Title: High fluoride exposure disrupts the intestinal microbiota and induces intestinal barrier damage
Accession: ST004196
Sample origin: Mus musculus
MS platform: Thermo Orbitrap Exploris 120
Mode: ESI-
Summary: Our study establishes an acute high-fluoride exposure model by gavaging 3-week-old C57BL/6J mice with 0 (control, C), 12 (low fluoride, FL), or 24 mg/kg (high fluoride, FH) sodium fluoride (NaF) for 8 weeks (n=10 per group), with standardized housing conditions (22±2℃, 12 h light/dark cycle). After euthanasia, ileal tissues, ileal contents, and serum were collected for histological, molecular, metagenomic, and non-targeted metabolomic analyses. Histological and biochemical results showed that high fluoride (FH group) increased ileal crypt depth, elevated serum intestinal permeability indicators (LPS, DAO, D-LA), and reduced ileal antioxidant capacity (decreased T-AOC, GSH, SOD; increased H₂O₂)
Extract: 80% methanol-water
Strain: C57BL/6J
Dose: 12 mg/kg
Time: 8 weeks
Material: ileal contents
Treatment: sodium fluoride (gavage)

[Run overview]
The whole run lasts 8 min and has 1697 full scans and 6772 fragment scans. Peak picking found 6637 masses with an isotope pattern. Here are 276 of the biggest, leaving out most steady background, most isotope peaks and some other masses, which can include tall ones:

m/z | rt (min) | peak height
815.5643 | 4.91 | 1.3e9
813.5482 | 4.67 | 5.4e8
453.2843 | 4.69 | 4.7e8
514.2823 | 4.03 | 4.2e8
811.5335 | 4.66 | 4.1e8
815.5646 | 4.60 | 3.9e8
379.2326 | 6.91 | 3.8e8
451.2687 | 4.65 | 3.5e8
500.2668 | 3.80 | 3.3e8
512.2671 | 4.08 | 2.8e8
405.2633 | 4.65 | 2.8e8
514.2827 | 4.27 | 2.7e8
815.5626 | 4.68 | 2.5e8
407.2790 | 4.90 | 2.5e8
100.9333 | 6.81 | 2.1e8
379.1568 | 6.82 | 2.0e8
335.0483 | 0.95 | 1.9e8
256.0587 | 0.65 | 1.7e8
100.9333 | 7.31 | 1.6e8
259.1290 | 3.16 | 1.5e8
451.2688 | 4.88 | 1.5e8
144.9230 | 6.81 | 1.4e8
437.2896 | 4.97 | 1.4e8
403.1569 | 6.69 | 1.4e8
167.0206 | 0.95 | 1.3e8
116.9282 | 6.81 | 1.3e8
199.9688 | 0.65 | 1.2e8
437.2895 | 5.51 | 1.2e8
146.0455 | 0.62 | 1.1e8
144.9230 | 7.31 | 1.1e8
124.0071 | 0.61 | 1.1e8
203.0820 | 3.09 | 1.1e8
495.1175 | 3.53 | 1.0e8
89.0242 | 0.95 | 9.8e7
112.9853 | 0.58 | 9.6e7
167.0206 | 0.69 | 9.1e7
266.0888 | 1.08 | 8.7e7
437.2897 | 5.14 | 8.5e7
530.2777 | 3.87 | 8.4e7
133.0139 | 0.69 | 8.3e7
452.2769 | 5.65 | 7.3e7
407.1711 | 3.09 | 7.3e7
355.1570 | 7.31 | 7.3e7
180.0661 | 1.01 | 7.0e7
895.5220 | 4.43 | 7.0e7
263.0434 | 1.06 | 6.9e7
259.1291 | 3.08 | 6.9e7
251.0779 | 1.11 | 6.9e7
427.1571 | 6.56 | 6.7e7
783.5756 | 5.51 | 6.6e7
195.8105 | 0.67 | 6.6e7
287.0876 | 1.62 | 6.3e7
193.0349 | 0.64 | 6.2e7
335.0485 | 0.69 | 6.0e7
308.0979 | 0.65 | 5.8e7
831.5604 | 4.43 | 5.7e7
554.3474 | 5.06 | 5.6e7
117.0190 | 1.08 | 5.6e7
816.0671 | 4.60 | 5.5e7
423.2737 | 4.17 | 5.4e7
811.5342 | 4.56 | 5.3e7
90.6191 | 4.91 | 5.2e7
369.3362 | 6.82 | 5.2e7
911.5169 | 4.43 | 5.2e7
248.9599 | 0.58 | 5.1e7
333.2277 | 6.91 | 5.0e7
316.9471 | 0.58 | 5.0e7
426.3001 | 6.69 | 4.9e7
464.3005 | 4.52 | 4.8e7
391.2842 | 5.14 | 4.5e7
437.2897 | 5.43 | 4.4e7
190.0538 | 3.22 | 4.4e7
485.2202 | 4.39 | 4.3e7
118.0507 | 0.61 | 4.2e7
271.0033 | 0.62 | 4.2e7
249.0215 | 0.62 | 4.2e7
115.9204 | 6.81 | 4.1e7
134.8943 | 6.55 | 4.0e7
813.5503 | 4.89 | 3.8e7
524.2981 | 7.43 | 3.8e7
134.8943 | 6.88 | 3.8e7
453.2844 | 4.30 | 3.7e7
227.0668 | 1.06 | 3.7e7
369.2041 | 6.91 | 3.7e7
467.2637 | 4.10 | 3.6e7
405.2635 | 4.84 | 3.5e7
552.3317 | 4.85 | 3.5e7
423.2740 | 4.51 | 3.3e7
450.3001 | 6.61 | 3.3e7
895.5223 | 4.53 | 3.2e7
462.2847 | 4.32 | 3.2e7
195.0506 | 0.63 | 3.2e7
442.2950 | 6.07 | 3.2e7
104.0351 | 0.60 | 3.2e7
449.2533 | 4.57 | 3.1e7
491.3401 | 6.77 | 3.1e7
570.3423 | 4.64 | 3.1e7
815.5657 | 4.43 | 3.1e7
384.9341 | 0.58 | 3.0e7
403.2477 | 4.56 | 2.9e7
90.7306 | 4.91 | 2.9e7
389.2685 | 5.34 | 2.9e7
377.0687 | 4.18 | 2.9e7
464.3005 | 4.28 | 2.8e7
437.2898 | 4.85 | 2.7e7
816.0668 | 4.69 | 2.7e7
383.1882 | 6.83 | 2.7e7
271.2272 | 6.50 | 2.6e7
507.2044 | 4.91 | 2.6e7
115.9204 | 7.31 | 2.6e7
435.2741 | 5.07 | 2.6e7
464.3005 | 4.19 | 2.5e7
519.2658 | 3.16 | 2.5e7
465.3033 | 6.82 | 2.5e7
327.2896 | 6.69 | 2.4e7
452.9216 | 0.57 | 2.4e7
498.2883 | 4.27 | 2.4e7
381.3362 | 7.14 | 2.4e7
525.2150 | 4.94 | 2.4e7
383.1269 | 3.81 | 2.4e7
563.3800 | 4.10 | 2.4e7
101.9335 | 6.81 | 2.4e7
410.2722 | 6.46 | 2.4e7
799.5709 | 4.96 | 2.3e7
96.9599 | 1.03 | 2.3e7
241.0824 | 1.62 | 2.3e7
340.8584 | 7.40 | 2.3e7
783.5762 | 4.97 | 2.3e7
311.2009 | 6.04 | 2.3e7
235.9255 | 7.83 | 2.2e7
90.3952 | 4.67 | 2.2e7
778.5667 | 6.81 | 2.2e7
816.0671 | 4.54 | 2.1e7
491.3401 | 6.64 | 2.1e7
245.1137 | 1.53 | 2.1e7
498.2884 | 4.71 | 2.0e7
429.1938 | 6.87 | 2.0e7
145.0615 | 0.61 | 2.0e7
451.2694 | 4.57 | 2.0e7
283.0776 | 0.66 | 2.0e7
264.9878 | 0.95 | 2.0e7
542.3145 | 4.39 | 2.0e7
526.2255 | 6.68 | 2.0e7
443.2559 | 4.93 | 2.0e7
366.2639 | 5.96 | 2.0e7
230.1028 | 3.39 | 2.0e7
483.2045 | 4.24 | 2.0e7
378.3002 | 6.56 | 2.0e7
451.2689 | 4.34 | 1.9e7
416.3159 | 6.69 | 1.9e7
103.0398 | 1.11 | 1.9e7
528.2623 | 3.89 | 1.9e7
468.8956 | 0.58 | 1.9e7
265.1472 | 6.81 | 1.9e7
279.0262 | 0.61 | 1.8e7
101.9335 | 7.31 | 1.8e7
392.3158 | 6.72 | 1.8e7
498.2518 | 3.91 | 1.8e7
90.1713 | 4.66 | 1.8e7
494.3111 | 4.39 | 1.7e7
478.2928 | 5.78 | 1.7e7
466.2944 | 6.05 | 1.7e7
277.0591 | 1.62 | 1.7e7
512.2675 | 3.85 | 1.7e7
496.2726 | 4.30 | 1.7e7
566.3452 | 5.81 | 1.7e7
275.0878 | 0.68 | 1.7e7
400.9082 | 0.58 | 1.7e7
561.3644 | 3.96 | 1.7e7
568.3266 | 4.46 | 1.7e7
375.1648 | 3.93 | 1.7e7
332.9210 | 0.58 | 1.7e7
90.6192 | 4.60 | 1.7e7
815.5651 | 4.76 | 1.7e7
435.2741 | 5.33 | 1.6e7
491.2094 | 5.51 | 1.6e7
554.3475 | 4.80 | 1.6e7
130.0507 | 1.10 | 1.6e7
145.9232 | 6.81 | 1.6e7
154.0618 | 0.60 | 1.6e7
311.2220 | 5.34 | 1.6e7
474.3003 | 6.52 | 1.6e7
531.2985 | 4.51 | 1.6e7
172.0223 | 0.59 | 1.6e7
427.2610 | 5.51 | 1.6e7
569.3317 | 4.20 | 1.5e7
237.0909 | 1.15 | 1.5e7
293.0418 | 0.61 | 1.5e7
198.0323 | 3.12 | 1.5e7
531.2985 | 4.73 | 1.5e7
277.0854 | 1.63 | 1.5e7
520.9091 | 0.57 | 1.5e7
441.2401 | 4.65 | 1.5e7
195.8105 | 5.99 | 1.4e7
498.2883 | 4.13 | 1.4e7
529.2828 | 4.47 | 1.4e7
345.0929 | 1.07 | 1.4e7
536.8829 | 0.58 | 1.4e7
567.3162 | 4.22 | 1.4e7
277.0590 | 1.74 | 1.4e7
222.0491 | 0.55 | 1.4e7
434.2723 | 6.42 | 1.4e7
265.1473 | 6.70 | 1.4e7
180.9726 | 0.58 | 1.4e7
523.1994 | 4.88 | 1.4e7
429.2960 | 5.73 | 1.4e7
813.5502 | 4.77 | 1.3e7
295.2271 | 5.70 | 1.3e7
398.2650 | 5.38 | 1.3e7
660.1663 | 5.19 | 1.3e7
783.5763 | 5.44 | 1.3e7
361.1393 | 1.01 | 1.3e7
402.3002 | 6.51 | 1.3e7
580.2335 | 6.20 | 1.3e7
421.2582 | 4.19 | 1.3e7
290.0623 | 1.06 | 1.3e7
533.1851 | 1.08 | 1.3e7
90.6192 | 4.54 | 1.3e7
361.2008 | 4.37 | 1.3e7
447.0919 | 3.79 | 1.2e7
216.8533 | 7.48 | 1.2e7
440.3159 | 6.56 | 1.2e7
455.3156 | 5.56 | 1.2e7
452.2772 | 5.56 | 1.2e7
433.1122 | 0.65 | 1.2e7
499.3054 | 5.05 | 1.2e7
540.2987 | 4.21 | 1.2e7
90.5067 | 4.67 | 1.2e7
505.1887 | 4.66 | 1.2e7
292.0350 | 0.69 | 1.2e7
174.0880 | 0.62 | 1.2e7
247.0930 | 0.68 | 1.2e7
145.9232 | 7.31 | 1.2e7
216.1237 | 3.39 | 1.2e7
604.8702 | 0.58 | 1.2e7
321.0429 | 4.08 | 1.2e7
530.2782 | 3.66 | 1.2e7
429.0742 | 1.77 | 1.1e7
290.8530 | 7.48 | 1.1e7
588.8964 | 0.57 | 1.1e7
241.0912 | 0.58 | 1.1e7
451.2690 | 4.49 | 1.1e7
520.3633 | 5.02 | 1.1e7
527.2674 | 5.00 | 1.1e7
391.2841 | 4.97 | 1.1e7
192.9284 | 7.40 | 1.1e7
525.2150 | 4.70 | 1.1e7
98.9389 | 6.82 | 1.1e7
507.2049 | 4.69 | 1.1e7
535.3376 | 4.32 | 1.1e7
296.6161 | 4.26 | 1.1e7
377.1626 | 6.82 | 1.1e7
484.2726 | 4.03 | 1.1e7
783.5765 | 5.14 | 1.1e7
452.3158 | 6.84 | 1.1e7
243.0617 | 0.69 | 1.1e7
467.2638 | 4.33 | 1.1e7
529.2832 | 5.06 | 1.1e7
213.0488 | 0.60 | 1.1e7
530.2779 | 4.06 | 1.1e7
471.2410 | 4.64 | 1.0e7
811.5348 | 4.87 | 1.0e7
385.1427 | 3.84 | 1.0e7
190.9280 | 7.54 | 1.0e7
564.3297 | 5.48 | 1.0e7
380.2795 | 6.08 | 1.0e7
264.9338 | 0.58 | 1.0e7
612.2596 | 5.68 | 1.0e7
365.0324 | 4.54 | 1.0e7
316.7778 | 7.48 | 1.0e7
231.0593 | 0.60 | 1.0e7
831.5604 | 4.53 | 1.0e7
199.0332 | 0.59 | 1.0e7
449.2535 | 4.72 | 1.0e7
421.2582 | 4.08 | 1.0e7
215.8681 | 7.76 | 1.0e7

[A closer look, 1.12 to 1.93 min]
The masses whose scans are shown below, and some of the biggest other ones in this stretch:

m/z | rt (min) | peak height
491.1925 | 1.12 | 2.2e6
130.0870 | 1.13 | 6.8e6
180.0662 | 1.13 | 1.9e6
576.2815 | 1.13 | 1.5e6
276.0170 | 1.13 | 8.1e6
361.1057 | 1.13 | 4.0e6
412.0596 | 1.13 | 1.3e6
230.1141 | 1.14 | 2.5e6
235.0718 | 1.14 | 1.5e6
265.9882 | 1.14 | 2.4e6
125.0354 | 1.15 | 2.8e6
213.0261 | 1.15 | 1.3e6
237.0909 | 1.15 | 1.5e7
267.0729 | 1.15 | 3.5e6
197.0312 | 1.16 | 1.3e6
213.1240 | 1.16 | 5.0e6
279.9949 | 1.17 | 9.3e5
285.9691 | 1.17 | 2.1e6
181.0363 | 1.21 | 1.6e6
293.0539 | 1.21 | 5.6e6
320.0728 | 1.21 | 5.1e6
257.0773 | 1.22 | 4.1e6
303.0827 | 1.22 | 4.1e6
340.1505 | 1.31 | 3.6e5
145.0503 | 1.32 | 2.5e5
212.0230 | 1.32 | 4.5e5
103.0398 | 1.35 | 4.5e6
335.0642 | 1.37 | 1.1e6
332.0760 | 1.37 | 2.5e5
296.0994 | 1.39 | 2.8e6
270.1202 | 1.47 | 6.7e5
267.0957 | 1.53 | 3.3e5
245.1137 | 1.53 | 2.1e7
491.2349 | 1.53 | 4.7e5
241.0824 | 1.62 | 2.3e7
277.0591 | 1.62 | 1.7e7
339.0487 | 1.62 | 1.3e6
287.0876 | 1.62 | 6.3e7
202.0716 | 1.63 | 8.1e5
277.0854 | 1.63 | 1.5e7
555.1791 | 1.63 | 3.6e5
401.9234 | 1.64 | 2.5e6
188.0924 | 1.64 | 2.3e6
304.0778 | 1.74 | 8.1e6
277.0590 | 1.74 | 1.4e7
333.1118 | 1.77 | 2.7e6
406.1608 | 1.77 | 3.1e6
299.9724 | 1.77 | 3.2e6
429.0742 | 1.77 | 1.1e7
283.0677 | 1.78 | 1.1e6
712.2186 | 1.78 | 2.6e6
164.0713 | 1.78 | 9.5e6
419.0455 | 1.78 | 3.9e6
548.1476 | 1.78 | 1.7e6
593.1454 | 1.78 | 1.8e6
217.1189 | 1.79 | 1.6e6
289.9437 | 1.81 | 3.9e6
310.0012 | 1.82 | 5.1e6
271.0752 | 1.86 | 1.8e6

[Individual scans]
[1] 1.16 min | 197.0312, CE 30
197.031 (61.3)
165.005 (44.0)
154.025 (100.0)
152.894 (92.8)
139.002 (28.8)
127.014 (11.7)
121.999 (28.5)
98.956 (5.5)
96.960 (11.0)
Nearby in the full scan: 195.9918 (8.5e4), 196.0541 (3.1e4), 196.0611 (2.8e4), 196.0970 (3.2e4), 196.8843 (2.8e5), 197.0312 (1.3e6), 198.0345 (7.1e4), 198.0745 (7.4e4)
Likely formula C6H6N4O4 ([M-H]-, ion C6H5N4O4-).
Peak formulas, by exact mass: 197.031 C6H5N4O4- (precursor); 154.025 C5H4N3O3- loss of HNCO; 139.002 C4HN3O3-•; 127.014 C4H3N2O3- loss of C2H2N2O; 121.999 C4N3O2- loss of C2H5NO2

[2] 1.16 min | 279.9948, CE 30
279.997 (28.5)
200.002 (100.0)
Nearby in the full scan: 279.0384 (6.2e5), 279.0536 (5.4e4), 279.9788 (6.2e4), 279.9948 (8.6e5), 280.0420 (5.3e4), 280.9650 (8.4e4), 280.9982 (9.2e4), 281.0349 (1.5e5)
Likely formula C8H11NO6S2 ([M-H]-, ion C8H10NO6S2-). Class: Benzene and substituted derivatives.
Peak formulas, by exact mass: 279.997 C8H10NO6S2- (precursor); 200.002 C7H6NO4S- loss of CH4O2S

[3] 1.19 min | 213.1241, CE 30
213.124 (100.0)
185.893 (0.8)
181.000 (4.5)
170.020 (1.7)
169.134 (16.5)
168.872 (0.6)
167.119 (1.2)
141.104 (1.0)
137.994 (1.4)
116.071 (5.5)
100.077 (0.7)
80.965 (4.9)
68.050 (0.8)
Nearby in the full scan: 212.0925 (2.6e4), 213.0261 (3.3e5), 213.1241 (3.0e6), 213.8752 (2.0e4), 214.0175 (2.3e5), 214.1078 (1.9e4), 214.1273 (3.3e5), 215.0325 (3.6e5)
The ion is C10H17N2O3-. Class: Carboxylic acids and derivatives.
Peak formulas, by exact mass: 213.124 C10H17N2O3- (precursor); 169.134 C9H17N2O- loss of CO2; 167.119 C9H15N2O- loss of CH2O2; 141.104 C7H13N2O- loss of C3H4O2; 116.071 C5H10NO2- loss of C5H7NO; 100.077 C5H10NO-; 68.050 C4H6N-

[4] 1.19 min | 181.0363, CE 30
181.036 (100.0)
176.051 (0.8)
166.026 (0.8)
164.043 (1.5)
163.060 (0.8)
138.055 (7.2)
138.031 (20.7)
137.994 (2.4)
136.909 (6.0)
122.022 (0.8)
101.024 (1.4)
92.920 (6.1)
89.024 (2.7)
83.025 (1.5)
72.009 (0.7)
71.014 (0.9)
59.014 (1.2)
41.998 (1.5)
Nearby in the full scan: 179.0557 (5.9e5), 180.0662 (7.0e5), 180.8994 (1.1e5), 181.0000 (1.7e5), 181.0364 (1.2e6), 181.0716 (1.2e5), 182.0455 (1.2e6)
Likely formula C6H6N4O3 ([M-H]-, ion C6H5N4O3-). Class: Imidazopyrimidines.
Candidates for C6H6N4O3 [M-H]-, with the chance of each: 1-methyluric acid, Cn1c(=O)[nH]c2[nH]c(=O)[nH]c2c1=O: 0.17; 3-methyluric acid, Cn1c(=O)[nH]c(=O)c2[nH]c(=O)[nH]c21: 0.10; 9-Methyluric acid, Cn1c(=O)[nH]c2c(=O)[nH]c(=O)[nH]c21: 0.10; 7-Methyluric acid, Cn1c(=O)[nH]c2[nH]c(=O)[nH]c(=O)c21: 0.08; something else: 0.55
Peak formulas, by exact mass: 181.036 C6H5N4O3- (precursor); 138.031 C5H4N3O2- loss of HNCO; 137.994 C4N3O3- loss of C2H5N; 83.025 C3H3N2O- loss of C3H2N2O2; 71.014 C3H3O2-; 59.014 C2H3O2-; 41.998 CNO-

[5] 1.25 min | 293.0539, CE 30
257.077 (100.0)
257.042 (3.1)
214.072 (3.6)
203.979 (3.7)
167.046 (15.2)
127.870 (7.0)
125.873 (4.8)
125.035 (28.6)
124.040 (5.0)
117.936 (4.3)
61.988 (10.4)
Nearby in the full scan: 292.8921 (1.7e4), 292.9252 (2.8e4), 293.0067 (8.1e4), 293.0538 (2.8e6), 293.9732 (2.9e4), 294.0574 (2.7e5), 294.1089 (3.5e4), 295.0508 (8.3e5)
The ion is C10H14ClN2O6-. Class: Pyrimidine nucleosides.
Peak formulas, by exact mass: 257.077 C10H13N2O6- loss of HCl; 167.046 C7H7N2O3-; 125.035 C5H5N2O2-; 124.040 C6H6NO2-

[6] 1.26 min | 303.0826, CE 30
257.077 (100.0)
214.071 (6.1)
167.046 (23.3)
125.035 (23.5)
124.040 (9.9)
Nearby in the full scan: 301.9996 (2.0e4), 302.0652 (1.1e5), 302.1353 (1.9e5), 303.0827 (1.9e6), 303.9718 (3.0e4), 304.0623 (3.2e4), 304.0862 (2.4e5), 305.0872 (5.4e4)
Appears at about the same time as scan 5, and the two masses fit one molecule, C10H14N2O6, as [M+Cl]- there and [M+HCOO]- here. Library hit: 5-Methyluridine; C10H14N2O6; [M+HCOO]-; Cc1cn(C2OC(CO)C(O)C2O)c(=O)[nH]c1=O. Compound class: Nucleosides, nucleotides, and analogues > Pyrimidine nucleosides.
Peak formulas, by exact mass: 257.077 C10H13N2O6- loss of CH2O2; 214.071 C9H12NO5- loss of C2H3NO3; 167.046 C7H7N2O3-; 125.035 C5H5N2O2-; 124.040 C6H6NO2-

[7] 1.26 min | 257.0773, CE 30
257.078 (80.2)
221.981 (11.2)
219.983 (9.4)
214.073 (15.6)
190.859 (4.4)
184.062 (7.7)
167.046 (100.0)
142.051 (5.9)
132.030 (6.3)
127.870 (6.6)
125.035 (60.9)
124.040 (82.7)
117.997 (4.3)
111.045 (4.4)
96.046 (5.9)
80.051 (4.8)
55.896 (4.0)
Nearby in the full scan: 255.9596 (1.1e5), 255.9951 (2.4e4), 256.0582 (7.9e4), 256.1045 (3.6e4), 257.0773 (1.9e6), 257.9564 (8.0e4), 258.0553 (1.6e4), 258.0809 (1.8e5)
Comes out with scan 6, and the two masses fit one molecule, C10H14N2O6, as [M+HCOO]- there and [M-H]- here. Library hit: 5-Methyluridine; C10H14N2O6; [M-H]-; Cc1cn(C2OC(CO)C(O)C2O)c(=O)[nH]c1=O. (Nucleosides, nucleotides, and analogues > Pyrimidine nucleosides).
Peak formulas, by exact mass: 257.078 C10H13N2O6- (precursor); 167.046 C7H7N2O3- loss of C3H6O3; 142.051 C6H8NO3-; 132.030 C4H6NO4-; 125.035 C5H5N2O2-; 124.040 C6H6NO2-; 111.045 C6H7O2-; 96.046 C5H6NO-; 80.051 C5H6N-

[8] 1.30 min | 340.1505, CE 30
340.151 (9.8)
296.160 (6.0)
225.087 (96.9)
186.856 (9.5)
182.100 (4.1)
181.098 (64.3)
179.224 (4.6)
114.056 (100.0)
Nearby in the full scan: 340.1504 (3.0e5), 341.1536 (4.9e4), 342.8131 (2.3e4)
The ion is C15H22N3O6-.
Peak formulas, by exact mass: 340.151 C15H22N3O6- (precursor); 296.160 C14H22N3O4- loss of CO2; 225.087 C10H13N2O4-; 181.098 C9H13N2O2-; 114.056 C5H8NO2-

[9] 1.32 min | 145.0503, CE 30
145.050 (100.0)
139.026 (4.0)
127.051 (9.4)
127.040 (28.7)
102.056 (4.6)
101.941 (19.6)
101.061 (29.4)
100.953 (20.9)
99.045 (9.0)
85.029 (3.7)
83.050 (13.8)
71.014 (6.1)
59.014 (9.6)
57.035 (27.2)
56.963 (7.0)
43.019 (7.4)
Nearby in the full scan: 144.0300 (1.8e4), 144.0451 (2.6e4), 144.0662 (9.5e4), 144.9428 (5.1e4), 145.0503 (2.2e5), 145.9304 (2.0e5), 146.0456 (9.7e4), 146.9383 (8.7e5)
Level 3: related to the [M-H]- ion of 3-Hydroxyglutaric acid, O=C(O)CC(O)CC(=O)O, with +CH2 -O (-1.9793 Da). Ion C6H9O4-, neutral C6H10O4. Treat the relationship as a lead only.
Peak formulas, by exact mass: 145.050 C6H9O4- (precursor); 127.040 C6H7O3- loss of H2O; 101.061 C5H9O2- loss of CO2; 99.045 C5H7O2- loss of CH2O2; 85.029 C4H5O2- loss of C2H4O2; 83.050 C5H7O- loss of CH2O3; 59.014 C2H3O2- loss of C4H6O2; 57.035 C3H5O- loss of C3H4O3; 43.019 C2H3O-

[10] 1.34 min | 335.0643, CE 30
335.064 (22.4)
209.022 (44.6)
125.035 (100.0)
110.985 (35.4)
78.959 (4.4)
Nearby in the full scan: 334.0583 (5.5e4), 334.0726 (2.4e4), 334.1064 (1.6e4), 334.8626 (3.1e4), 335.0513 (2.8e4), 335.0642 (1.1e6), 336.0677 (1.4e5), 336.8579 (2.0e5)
The ion is C11H16N2O8P-. Class: Pyrimidine nucleotides.
Peak formulas, by exact mass: 335.064 C11H16N2O8P- (precursor); 209.022 C6H10O6P-; 125.035 C5H5N2O2-; 110.985 CH4O4P-; 78.959 O3P-

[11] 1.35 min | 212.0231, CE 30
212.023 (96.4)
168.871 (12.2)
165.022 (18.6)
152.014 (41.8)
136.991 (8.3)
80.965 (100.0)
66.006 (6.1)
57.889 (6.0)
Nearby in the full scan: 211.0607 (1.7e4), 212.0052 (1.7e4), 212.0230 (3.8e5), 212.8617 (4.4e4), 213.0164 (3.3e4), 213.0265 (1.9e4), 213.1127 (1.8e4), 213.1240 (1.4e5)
Likely formula C5H11NO6S ([M-H]-, ion C5H10NO6S-).
Peak formulas, by exact mass: 212.023 C5H10NO6S- (precursor); 136.991 C3H5O4S- loss of C2H5NO2; 80.965 HO3S-

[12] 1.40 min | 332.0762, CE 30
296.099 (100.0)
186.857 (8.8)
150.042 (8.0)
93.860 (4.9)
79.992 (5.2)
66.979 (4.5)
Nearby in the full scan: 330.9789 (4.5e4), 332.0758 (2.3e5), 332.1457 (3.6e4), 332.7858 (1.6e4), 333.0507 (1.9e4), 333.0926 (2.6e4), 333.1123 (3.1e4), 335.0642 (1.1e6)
Likely formula C11H15N5O5 ([M+Cl]-, ion C11H15ClN5O5-). Another ion of the same compound would help confirm this.
Peak formulas, by exact mass: 296.099 C11H14N5O5- loss of HCl; 150.042 C5H4N5O-

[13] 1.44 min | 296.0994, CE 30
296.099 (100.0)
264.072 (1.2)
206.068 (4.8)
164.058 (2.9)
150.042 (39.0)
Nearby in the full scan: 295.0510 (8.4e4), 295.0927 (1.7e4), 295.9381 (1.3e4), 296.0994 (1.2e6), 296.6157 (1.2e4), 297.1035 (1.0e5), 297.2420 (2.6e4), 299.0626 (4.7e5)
Appears at about the same time as scan 12, and the two masses fit one molecule, C11H15N5O5, as [M+Cl]- there and [M-H]- here. The ion is then C11H14N5O5-.
Peak formulas, by exact mass: 296.099 C11H14N5O5- (precursor); 206.068 C8H8N5O2- loss of C3H6O3; 164.058 C6H6N5O-; 150.042 C5H4N5O-

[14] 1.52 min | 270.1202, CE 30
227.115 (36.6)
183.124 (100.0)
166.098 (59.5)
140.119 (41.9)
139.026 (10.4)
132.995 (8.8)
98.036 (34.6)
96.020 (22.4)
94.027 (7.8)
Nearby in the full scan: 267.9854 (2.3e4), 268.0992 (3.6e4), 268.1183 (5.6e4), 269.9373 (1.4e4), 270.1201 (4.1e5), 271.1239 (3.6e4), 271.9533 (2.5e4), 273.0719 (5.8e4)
Likely formula C10H17N5O4 ([M-H]-, ion C10H16N5O4-). Class: Carboxylic acids and derivatives.
Peak formulas, by exact mass: 227.115 C9H15N4O3- loss of HNCO; 183.124 C8H15N4O- loss of C2HNO3; 166.098 C8H12N3O-; 140.119 C7H14N3-; 139.026 C4H3N4O2-; 98.036 C3H4N3O-; 96.020 C3H2N3O-

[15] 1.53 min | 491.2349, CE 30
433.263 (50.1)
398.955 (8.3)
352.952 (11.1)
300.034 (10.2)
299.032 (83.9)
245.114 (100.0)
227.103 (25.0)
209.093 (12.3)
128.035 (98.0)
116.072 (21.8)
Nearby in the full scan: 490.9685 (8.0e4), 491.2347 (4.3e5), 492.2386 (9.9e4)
The ion is C20H35N4O10-. Class: Carboxylic acids and derivatives. Another ion of the same compound would help confirm this.
Peak formulas, by exact mass: 245.114 C10H17N2O5-; 227.103 C10H15N2O4-; 209.093 C10H13N2O3-; 128.035 C5H6NO3-; 116.072 C5H10NO2-

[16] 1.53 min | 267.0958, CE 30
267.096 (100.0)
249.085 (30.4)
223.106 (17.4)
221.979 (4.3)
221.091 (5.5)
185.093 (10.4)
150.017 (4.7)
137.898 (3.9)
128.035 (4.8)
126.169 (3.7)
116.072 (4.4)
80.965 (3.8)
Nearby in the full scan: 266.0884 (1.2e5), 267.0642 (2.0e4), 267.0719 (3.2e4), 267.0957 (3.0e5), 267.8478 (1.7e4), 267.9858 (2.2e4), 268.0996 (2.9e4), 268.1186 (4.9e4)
The ion is C10H16N2NaO5-. Class: Carboxylic acids and derivatives. Another ion of the same compound would help confirm this.
Peak formulas, by exact mass: 267.096 C10H16N2NaO5- (precursor); 249.085 C10H14N2NaO4- loss of H2O; 223.106 C9H16N2NaO3- loss of CO2; 221.091 C9H14N2NaO3- loss of CH2O2; 185.093 C8H13N2O3- loss of C2H3NaO2; 150.017 C5H5NNaO3-; 128.035 C5H6NO3-; 116.072 C5H10NO2-

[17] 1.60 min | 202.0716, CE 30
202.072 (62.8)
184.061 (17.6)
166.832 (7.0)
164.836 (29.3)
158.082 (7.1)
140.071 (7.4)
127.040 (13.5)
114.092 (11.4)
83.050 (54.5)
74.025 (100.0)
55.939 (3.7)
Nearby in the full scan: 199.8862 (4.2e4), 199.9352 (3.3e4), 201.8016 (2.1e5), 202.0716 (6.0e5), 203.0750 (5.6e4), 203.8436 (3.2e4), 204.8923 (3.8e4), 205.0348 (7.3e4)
Formula C8H13NO5, ion [M-H]-. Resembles Adipoylglycine (O=C(O)CCCCC(=O)NCC(=O)O) but not peak for peak; possibly an isomer.
Peak formulas, by exact mass: 202.072 C8H12NO5- (precursor); 184.061 C8H10NO4- loss of H2O; 158.082 C7H12NO3- loss of CO2; 140.071 C7H10NO2- loss of CH2O3; 127.040 C6H7O3- loss of C2H5NO2; 114.092 C6H12NO- loss of C2O4; 83.050 C5H7O-; 74.025 C2H4NO2-

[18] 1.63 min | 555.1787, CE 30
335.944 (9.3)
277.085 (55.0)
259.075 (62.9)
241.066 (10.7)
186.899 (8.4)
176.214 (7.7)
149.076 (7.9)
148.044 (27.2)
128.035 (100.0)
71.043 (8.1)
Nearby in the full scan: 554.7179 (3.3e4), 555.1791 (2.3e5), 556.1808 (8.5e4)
The ion is C20H35N4O10S2-. Class: Carboxylic acids and derivatives. Another ion of the same compound would help confirm this.
Peak formulas, by exact mass: 148.044 C5H10NO2S-; 128.035 C5H6NO3-

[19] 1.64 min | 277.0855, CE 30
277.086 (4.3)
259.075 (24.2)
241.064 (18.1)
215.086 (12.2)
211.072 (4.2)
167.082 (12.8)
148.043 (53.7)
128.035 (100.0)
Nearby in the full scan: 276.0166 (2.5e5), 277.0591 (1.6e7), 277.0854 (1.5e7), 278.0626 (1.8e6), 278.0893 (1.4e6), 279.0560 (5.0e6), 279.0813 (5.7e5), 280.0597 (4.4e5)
Level 2: gamma-Glutamylmethionine | C10H18N2O5S | [M-H]- | O=C(CCC(N)C(=O)O)NC(CCSC)C(=O)O. Belongs to Organic acids and derivatives / Carboxylic acids and derivatives.
Peak formulas, by exact mass: 277.086 C10H17N2O5S- (precursor); 259.075 C10H15N2O4S- loss of H2O; 241.064 C10H13N2O3S- loss of 2 H2O; 215.086 C9H15N2O2S- loss of CH2O3; 211.072 C9H11N2O4-; 167.082 C8H11N2O2-; 148.043 C5H10NO2S-; 128.035 C5H6NO3-

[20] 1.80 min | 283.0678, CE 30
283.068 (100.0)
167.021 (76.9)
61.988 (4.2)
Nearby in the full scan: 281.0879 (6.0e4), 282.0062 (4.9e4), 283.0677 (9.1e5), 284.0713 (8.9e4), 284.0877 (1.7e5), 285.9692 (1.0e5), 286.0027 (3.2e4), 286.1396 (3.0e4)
The ion is C10H11N4O6-.
Peak formulas, by exact mass: 283.068 C10H11N4O6- (precursor); 167.021 C5H3N4O3-

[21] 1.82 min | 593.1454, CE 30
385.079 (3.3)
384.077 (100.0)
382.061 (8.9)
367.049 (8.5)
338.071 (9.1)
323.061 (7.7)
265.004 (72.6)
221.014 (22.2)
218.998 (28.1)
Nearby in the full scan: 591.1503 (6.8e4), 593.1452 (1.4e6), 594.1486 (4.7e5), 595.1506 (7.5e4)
Precursor ion composition C23H28ClF2N4O10-; no structure assigned.
Peak formulas, by exact mass: 338.071 C15H14ClFN3O3-; 265.004 C5H8ClF2N2O6-; 218.998 C4H6ClF2N2O4-

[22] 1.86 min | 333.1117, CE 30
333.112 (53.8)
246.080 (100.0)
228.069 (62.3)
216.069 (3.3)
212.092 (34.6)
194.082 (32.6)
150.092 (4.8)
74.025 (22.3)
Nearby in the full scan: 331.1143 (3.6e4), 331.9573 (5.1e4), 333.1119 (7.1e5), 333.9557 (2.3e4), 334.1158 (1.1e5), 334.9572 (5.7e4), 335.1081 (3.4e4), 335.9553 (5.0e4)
Likely formula C13H22N2O6S ([M-H]-, ion C13H21N2O6S-). Class: Carboxylic acids and derivatives.
Peak formulas, by exact mass: 333.112 C13H21N2O6S- (precursor); 246.080 C10H16NO4S- loss of C3H5NO2; 228.069 C10H14NO3S-; 212.092 C10H14NO4-; 194.082 C10H12NO3-; 150.092 C9H12NO-; 74.025 C2H4NO2-

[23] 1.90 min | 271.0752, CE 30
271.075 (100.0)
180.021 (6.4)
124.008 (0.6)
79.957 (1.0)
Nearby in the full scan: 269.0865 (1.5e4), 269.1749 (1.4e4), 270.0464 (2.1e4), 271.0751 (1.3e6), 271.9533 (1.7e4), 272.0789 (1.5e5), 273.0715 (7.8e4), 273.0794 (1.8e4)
Likely formula C11H16N2O4S ([M-H]-, ion C11H15N2O4S-). Class: Carboxylic acids and derivatives.
Candidates for C11H16N2O4S [M-H]-, with the chance of each: NC(Cc1ccccc1)C(=O)NCCS(=O)(=O)O (in silico): 0.23; something else: 0.77

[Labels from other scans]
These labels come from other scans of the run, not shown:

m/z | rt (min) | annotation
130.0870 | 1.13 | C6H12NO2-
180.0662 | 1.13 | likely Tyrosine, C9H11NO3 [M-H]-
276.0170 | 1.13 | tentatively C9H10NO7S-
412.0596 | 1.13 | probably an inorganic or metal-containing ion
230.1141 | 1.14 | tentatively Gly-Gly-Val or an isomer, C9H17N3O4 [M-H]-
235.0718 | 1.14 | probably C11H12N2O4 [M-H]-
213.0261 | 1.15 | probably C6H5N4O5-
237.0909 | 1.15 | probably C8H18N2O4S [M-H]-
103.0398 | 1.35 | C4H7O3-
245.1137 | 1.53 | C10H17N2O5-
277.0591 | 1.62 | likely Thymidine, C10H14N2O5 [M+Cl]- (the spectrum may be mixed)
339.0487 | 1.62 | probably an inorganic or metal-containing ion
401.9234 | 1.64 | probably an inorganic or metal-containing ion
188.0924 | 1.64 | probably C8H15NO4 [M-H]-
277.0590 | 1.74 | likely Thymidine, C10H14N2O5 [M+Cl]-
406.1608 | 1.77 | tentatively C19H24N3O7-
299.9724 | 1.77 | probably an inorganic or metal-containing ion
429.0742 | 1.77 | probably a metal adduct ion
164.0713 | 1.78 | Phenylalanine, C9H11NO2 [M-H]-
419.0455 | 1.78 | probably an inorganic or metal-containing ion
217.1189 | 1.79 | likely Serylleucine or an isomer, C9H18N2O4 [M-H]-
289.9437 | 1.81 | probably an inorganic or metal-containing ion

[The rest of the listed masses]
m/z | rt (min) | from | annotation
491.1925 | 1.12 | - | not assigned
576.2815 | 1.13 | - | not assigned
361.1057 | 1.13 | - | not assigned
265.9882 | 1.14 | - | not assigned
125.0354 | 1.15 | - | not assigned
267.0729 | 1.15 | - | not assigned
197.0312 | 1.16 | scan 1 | probably C6H6N4O4 [M-H]-
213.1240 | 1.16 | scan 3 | C10H17N2O3-
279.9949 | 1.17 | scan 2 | probably C8H11NO6S2 [M-H]-
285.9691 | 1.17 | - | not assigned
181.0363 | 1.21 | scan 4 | probably C6H6N4O3 [M-H]-
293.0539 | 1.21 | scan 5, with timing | probably [M+Cl]- of the molecule that gives 257.0773 (putatively 5-Methyluridine)
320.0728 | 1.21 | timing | probably [M+NO3]- of the molecule that gives 257.0773 (putatively 5-Methyluridine)
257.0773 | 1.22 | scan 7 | putatively 5-Methyluridine, C10H14N2O6 [M-H]-
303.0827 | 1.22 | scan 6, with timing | probably [M+HCOO]- of the molecule that gives 257.0773 (putatively 5-Methyluridine)
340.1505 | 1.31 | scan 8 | C15H22N3O6-
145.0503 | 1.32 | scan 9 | probably C6H10O4 [M-H]-
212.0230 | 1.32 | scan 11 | probably C5H11NO6S [M-H]-
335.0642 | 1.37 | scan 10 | C11H16N2O8P-
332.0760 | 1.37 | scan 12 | probably C11H15N5O5 [M+Cl]-
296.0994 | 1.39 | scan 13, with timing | probably [M-H]- of the molecule that gives 332.0760 (C11H15N5O5)
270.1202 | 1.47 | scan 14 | probably C10H17N5O4 [M-H]-
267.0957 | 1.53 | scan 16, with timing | probably [M+Na-2H]- of the molecule that gives 245.1137 (C10H18N2O5)
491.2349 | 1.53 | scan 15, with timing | probably [2M-H]- of the molecule that gives 245.1137 (C10H18N2O5)
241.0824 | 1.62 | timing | probably [M-H]- of the molecule that gives 277.0591 (likely Thymidine)
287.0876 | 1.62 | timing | probably [M+HCOO]- of the molecule that gives 277.0591 (likely Thymidine)
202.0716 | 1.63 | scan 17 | tentatively Adipoylglycine or an isomer, C8H13NO5 [M-H]-
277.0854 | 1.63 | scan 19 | putatively gamma-Glutamylmethionine, C10H18N2O5S [M-H]-
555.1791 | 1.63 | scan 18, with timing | probably [2M-H]- of the molecule that gives 277.0854 (putatively gamma-Glutamylmethionine)
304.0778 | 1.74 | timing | probably [M+NO3]- of the molecule that gives 277.0590 (likely Thymidine)
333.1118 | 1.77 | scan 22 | probably C13H22N2O6S [M-H]-
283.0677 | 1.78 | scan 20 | C10H11N4O6-
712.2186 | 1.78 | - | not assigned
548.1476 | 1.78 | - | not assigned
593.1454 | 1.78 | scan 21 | C23H28ClF2N4O10-
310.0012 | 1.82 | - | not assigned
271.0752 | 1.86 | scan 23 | probably C11H16N2O4S [M-H]-

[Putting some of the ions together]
- At 1.22 min, 4 masses probably come from one molecule, putatively 5-Methyluridine (C10H14N2O6): 257.0773 [M-H]-, 303.0827 [M+HCOO]-, 293.0539 [M+Cl]- and 320.0728 [M+NO3]-.
- At 1.37 min, 2 masses probably come from one molecule, C11H15N5O5: 332.0760 [M+Cl]- and 296.0994 [M-H]-.
- At 1.53 min, 3 masses probably come from one molecule, C10H18N2O5: 245.1137 [M-H]-, 267.0957 [M+Na-2H]- and 491.2349 [2M-H]-.
- At 1.62 min, 3 masses probably come from one molecule, likely Thymidine (C10H14N2O5): 277.0591 [M+Cl]-, 241.0824 [M-H]- and 287.0876 [M+HCOO]-.
- At 1.63 min, 2 masses probably come from one molecule, putatively gamma-Glutamylmethionine (C10H18N2O5S): 277.0854 [M-H]- and 555.1791 [2M-H]-.
- At 1.74 min, 2 masses probably come from one molecule, likely Thymidine (C10H14N2O5): 277.0590 [M+Cl]- and 304.0778 [M+NO3]-.